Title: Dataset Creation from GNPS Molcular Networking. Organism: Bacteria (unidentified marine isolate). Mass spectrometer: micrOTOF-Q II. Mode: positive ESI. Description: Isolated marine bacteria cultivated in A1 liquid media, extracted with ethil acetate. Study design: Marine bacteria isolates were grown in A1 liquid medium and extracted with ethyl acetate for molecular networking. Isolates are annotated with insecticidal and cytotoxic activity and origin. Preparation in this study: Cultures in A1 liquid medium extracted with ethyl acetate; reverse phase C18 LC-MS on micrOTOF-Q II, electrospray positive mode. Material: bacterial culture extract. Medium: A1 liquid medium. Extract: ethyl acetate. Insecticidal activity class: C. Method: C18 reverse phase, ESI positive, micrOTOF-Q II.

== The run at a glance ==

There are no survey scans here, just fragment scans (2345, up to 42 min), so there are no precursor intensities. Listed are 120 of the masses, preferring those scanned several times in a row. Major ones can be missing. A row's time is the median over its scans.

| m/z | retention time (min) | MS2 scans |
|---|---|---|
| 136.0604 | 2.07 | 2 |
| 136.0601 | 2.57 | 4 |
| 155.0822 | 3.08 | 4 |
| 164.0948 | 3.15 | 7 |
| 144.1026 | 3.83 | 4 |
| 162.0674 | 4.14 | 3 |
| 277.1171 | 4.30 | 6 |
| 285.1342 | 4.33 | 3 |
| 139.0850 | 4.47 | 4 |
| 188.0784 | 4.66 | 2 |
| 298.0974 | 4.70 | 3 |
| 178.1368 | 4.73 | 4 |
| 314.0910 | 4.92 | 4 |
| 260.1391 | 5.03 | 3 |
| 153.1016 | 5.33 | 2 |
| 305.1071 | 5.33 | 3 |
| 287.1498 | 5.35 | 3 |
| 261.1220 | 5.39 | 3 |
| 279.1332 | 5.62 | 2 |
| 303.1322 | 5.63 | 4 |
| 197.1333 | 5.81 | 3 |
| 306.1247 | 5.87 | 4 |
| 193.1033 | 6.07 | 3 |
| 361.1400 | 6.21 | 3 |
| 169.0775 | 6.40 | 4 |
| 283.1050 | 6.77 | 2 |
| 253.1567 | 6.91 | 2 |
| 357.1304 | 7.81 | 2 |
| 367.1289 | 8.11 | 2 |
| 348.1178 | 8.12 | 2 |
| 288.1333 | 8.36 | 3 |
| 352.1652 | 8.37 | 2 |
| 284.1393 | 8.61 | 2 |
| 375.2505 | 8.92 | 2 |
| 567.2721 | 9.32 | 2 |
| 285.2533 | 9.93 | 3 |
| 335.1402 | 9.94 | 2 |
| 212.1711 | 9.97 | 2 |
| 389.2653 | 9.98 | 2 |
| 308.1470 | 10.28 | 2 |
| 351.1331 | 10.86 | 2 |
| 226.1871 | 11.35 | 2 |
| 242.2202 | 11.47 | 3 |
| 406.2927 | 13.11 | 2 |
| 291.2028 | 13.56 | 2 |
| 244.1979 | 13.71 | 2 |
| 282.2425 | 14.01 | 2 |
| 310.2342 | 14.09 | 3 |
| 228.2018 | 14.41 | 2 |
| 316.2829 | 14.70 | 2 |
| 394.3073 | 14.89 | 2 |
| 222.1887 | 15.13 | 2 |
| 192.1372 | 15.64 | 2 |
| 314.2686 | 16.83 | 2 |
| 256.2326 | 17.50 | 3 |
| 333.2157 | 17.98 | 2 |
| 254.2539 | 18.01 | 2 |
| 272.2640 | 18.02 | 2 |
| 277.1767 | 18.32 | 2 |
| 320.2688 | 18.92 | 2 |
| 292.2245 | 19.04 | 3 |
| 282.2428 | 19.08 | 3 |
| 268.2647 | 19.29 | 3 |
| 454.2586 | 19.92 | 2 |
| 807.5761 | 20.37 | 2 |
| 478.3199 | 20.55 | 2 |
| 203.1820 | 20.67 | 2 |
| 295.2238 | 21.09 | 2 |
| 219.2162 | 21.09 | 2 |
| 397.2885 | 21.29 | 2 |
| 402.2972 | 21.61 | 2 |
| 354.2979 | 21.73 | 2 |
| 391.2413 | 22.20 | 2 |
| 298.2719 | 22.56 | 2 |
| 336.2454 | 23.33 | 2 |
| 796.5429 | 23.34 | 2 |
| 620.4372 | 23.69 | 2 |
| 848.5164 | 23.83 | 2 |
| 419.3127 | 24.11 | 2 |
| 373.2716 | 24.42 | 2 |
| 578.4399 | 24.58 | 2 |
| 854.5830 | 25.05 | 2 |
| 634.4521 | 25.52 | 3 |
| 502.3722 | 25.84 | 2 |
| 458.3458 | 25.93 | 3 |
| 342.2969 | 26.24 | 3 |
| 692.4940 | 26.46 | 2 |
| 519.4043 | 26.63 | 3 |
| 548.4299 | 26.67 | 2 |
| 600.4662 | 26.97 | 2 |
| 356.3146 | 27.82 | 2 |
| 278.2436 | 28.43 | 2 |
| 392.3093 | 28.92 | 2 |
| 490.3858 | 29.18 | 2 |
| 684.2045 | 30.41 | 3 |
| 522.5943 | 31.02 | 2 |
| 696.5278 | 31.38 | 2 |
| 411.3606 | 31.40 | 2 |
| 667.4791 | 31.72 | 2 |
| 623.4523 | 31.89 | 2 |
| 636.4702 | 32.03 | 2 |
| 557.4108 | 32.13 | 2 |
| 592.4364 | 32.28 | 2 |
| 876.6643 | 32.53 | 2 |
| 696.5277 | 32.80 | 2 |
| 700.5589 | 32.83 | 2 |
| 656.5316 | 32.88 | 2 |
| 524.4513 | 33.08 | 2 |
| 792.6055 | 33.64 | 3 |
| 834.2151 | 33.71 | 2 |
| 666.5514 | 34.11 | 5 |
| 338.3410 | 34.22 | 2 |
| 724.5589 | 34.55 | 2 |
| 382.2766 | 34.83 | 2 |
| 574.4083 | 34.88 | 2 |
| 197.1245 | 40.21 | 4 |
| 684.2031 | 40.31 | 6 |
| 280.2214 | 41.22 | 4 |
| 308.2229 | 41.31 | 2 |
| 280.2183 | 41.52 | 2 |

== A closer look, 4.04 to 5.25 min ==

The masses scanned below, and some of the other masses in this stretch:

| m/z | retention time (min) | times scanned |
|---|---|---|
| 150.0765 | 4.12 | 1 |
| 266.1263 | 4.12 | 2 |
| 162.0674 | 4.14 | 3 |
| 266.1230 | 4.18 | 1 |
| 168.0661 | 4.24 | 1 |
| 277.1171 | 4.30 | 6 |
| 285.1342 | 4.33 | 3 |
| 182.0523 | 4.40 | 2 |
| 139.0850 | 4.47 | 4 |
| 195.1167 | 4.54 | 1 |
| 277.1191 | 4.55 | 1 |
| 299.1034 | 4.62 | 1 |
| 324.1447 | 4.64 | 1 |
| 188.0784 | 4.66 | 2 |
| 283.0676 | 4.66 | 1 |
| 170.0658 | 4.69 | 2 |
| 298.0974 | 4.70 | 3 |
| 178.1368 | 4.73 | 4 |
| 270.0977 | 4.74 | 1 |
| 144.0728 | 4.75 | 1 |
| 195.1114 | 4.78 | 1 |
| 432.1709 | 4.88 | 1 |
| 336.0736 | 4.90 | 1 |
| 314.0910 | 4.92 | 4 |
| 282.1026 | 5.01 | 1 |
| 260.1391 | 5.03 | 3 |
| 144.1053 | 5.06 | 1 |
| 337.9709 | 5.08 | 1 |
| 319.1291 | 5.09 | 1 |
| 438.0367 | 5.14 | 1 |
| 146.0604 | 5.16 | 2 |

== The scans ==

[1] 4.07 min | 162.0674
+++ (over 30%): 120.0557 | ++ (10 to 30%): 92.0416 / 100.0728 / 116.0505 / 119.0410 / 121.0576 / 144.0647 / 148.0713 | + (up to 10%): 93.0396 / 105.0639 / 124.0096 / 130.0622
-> Ion C8H8N3O+, likely [M+H]+ of C8H7N3O; structure open. This scan alone may not settle the call. (p = 0.85).
Peaks:
- 120.0557 C6H6N3+ loss of C2H2O
Candidates for C8H7N3O [M+H]+, with the chance of each:
- 4-Acetylimidazo[4,5-c]pyridine, CC(=O)c1nccc2nc[nH]c12 0.11
- 1-(7H-pyrrolo[2,3-d]pyrimidin-2-yl)ethanone, CC(=O)c1ncc2cc[nH]c2n1 0.05
- other 0.84

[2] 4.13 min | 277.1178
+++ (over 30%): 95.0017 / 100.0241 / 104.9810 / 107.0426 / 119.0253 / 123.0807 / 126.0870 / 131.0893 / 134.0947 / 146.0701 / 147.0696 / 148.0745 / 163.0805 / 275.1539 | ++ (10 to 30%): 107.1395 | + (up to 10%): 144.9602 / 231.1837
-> Composition C14H17N2O4+; not identified further. This scan alone may not settle the call.

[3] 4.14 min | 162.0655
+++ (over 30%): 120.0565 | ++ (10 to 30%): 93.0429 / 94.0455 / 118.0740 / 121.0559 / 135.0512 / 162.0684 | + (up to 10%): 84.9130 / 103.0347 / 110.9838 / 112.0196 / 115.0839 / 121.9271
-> Composition C8H8N3O+; not identified further. This scan alone may not settle the call.

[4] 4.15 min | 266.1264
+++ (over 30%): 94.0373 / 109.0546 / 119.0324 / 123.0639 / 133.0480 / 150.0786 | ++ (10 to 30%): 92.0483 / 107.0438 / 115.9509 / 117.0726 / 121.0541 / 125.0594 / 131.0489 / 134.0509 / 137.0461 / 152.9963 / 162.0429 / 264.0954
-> Tentatively N6-Methyl-deoxyadenosine, CNc1ncnc2c1ncn2C1CC(O)C(CO)O1 or a related isomer (C11H15N5O3, [M+H]+). (p = 0.58). Class: Purine nucleosides.
Peaks:
- 92.0483 C6H6N+
- 107.0438 C2H7N2O3+
- 125.0594 C7H9O2+
- 137.0461 C5H5N4O+
Candidates for C11H15N5O3 [M+H]+, with the chance of each:
- N6-Methyl-deoxyadenosine, CNc1ncnc2c1ncn2C1CC(O)C(CO)O1 0.11
- CNc1ncnc2c1ncn2C1OC(CO)C1CO 0.06
- other 0.83

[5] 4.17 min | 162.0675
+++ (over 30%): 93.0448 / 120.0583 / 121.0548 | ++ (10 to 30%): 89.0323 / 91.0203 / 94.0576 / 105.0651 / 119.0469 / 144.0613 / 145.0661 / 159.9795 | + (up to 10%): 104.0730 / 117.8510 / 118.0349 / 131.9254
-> Composition C8H8N3O+; not identified further. This scan alone may not settle the call.

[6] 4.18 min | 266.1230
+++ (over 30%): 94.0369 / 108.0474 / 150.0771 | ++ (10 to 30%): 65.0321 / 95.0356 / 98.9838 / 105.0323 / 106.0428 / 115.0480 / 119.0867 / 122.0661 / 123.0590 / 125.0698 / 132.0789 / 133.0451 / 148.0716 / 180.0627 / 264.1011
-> Ion C11H16N5O3+, likely [M+H]+ of C11H15N5O3; structure open. (p = 0.73).
Peaks:
- 105.0323 C7H5O+
- 125.0698 C6H9N2O+
- 132.0789 C9H10N+
- 148.0716 C4H10N3O3+
- 150.0771 C6H8N5+
Candidates for C11H15N5O3 [M+H]+, with the chance of each:
- N6-Methyl-deoxyadenosine, CNc1ncnc2c1ncn2C1CC(O)C(CO)O1 0.18
- other 0.82

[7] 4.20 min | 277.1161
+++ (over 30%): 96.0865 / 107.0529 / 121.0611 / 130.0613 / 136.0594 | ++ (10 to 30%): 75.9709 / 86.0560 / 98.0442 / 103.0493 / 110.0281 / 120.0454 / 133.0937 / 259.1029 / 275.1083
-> Ion formula probably C14H17N2O4+. This scan alone may not settle the call.

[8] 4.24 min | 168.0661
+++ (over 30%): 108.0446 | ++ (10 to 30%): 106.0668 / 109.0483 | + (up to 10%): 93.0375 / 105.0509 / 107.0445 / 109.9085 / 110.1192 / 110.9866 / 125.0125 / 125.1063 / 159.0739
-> Ion C8H10NO3+, likely [M+H]+ of C8H9NO3; structure open. (p = 0.87).
Peaks:
- 108.0446 C6H6NO+ loss of C2H4O2

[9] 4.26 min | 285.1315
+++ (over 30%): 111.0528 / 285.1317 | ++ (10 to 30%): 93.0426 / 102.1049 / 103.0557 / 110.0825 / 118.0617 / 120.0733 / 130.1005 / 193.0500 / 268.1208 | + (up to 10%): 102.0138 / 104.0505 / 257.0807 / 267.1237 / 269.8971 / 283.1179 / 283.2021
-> Ion formula probably C15H17N4O2+. This scan alone may not settle the call.

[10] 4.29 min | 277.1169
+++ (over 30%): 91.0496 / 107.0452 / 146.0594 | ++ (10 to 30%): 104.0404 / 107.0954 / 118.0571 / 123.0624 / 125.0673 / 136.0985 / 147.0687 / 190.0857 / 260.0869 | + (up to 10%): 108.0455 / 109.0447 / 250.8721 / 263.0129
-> Tentatively cyclo(3-Hydroxy-Pro-Tyr), O=C1NC(Cc2ccc(O)cc2)C(=O)N2CC(O)CC12 or a related isomer (C14H16N2O4, [M+H]+). (p = 0.51). Class: Carboxylic acids and derivatives. This scan alone may not settle the call.
Peaks:
- 91.0496 C2H7N2O2+
- 107.0452 C2H7N2O3+
- 108.0455 C6H6NO+
- 146.0594 C9H8NO+
- 190.0857 C11H12NO2+ loss of C3H5NO2
Candidates for C14H16N2O4 [M+H]+, with the chance of each:
- cyclo(3-Hydroxy-Pro-Tyr), O=C1NC(Cc2ccc(O)cc2)C(=O)N2CC(O)CC12 0.39
- other 0.61

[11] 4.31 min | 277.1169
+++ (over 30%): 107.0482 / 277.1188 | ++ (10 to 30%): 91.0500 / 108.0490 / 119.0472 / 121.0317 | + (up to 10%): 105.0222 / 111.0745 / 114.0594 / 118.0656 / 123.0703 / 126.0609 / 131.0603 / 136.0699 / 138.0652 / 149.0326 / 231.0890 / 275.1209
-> Tentatively cyclo(3-Hydroxy-Pro-Tyr), O=C1NC(Cc2ccc(O)cc2)C(=O)N2CC(O)CC12 or a related isomer (C14H16N2O4, [M+H]+). (p = 0.52). Class: Carboxylic acids and derivatives.
Peaks:
- 91.0500 C2H7N2O2+
- 107.0482 C7H7O+
- 118.0656 C8H8N+
- 119.0472 C8H7O+
- 131.0603 C8H7N2+
- 149.0326 C7H5N2O2+
- 277.1188 C14H17N2O4+ (precursor)
Candidates for C14H16N2O4 [M+H]+, with the chance of each:
- cyclo(3-Hydroxy-Pro-Tyr), O=C1NC(Cc2ccc(O)cc2)C(=O)N2CC(O)CC12 0.43
- other 0.57

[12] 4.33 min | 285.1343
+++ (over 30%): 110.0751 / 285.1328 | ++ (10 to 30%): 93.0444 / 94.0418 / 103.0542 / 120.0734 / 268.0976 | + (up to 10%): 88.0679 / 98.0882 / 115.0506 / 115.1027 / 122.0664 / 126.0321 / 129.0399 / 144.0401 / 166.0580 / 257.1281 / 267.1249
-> Ion formula probably C15H17N4O2+. This scan alone may not settle the call.

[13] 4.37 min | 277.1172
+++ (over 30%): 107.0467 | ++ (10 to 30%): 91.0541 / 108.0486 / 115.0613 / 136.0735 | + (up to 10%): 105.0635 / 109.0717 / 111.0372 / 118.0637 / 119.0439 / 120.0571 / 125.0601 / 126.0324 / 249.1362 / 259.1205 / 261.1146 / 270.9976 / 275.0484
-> Candidate ion formulas, none certain: C14H17N2O4+, score 0.33. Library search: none.

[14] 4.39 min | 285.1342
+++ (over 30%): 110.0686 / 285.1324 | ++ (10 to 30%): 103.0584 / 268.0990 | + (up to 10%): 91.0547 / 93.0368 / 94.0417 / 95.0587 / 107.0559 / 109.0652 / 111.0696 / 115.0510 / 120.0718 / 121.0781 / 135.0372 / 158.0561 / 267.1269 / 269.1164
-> Ion formula probably C15H17N4O2+. This scan alone may not settle the call.

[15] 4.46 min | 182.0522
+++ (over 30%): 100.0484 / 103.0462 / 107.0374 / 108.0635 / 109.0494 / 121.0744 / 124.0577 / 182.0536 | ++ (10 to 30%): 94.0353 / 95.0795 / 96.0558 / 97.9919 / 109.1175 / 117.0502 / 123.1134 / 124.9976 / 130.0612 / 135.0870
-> Fragments with one fitting formula: 108.0635 C3H10NO3+, 100.0484 C3H6N3O+. No formula scored well. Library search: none.

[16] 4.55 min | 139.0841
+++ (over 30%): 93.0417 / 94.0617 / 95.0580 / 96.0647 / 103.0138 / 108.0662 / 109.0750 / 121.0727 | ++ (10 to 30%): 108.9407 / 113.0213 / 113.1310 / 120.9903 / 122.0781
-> Mass differences fit H2O to 121.0727, CH3NO to 94.0617, C2H6O to 93.0417. No formula scored well. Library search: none.

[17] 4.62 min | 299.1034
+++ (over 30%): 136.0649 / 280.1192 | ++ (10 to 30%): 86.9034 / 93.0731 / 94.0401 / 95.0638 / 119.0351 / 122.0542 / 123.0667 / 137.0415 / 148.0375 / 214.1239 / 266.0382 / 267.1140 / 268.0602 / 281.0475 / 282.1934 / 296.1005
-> Ion formula probably C11H16N5O3S+. What was isolated is the M+1 isotope of that ion. (p = 0.70)

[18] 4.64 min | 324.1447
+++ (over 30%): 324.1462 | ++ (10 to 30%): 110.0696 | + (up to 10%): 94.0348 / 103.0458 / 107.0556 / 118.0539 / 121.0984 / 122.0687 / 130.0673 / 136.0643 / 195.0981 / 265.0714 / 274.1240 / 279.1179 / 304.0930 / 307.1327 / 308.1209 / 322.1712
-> Mass differences fit C3H9N to 265.0714. No formula scored well. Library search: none.

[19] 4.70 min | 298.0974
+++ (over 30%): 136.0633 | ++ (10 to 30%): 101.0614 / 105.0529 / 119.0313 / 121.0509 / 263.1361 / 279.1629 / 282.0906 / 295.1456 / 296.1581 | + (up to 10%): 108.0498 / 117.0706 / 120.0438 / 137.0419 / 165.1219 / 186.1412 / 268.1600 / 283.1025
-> Ion C11H16N5O3S+, likely [M+H]+ of C11H15N5O3S; structure open. (p = 0.94).
Peaks:
- 120.0438 C7H6NO+
- 121.0509 C5H5N4+
- 137.0419 C8H9S+
Candidates for C11H15N5O3S [M+H]+, with the chance of each:
- 5'-methylthioadenosine, CSCC1OC(n2cnc3c(N)ncnc32)C(O)C1O 0.06
- CSC1C(O)C(CO)OC1n1cnc2c(N)ncnc21 0.04
- CC1(n2cnc3c(N)ncnc32)OC(CO)C(O)C1S 0.04
- other 0.86

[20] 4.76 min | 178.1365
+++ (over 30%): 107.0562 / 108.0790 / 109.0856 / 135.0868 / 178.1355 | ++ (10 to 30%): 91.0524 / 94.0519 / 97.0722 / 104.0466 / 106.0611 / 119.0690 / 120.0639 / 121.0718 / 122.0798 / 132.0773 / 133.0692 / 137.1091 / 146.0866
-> No formula scored well. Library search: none.

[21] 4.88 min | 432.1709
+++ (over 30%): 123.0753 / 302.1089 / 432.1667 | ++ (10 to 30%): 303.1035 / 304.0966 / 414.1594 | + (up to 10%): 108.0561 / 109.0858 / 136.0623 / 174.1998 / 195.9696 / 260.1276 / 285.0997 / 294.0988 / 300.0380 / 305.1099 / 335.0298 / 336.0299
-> Mass differences fit H2O to 414.1594. No formula scored well. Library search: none.

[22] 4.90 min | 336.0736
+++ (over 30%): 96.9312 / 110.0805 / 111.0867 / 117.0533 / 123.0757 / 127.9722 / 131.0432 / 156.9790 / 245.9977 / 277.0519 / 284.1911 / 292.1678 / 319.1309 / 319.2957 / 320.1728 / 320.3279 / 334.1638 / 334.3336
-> Ion formula probably C11H15N5NaO4S+. This ion alone may not settle the call. Much of the strong signal is not assigned to this ion.

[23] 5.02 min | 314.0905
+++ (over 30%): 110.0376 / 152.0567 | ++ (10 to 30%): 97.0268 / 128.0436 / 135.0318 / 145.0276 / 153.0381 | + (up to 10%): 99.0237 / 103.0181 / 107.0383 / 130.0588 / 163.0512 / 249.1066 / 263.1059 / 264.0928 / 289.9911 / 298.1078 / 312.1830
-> Ion C11H16N5O4S+, likely [M+H]+ of C11H15N5O4S; structure open. This scan alone may not settle the call. (p = 0.70).
Peaks:
- 97.0268 C5H5O2+
- 128.0436 C4H6N3O2+
- 130.0588 C4H8N3O2+
- 152.0567 C5H6N5O+
- 153.0381 C5H5N4O2+
Candidates for C11H15N5O4S [M+H]+, with the chance of each:
- CSCC1OC(n2cnc3c(=O)[nH]c(N)nc32)C(O)C1O 0.24
- CSCC1OC(n2c(=O)[nH]c3c(N)ncnc32)C(O)C1O 0.05
- CSC1C(O)C(CO)OC1n1cnc2c(=O)[nH]c(N)nc21 0.03
- other 0.68

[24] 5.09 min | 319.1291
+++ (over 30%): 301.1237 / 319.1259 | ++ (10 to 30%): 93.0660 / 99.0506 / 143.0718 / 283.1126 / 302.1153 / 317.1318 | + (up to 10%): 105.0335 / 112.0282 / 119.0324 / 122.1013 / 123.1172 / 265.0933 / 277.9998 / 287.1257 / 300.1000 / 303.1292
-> Mass differences fit 3 H2O to 265.0933. Fragments with one fitting formula: 123.1172 C9H15+. No formula scored well. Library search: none.

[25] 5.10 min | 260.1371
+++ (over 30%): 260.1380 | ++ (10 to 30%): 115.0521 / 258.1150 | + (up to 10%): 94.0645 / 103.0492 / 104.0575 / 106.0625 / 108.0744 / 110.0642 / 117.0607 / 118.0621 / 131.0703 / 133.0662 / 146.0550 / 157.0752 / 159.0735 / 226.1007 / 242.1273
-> Mass differences fit H2O to 242.1273. No formula scored well. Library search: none.

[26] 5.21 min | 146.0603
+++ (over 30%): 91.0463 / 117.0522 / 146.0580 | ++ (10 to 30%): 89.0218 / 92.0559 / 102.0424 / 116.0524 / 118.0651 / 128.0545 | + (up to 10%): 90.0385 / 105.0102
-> Ion formula probably C9H8NO+. Much of the strong signal is not assigned to this ion.

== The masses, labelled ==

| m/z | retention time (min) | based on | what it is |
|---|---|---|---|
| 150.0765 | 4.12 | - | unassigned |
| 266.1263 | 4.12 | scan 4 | tentatively N6-Methyl-deoxyadenosine or an isomer, C11H15N5O3 [M+H]+ |
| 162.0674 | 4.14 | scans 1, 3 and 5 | probably C8H7N3O [M+H]+ |
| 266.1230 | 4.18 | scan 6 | probably C11H15N5O3 [M+H]+ |
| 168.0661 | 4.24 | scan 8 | probably C8H9NO3 [M+H]+ |
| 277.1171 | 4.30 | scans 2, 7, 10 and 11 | tentatively cyclo(3-Hydroxy-Pro-Tyr) or an isomer, C14H16N2O4 [M+H]+ |
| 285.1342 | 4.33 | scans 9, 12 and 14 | tentatively C15H17N4O2+ |
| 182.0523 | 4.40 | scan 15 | unassigned |
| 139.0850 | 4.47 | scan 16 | unassigned |
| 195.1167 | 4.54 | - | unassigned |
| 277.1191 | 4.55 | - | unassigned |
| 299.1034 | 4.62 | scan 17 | perhaps an isotope peak of C11H16N5O3S+ |
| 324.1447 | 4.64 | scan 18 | unassigned |
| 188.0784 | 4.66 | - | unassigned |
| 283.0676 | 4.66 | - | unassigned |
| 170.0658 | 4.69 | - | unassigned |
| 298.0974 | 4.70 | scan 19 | probably C11H15N5O3S [M+H]+ |
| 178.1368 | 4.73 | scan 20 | unassigned |
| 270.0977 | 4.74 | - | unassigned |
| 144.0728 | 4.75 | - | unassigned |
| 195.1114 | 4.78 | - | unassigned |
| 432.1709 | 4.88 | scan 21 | unassigned |
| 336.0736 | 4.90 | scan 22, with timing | probably [M+Na]+ of the molecule that gives 314.0910 (C11H15N5O4S) |
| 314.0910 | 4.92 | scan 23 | probably C11H15N5O4S [M+H]+ |
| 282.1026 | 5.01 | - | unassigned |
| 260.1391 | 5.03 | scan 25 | unassigned |
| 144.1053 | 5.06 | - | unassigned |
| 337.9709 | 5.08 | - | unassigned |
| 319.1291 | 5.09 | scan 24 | unassigned |
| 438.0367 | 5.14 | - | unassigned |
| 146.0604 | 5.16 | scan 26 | tentatively C9H8NO+ (the spectrum may be mixed) |

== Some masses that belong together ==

- At 4.92 min, 2 masses probably come from one molecule, C11H15N5O4S: 314.0910 [M+H]+ and 336.0736 [M+Na]+.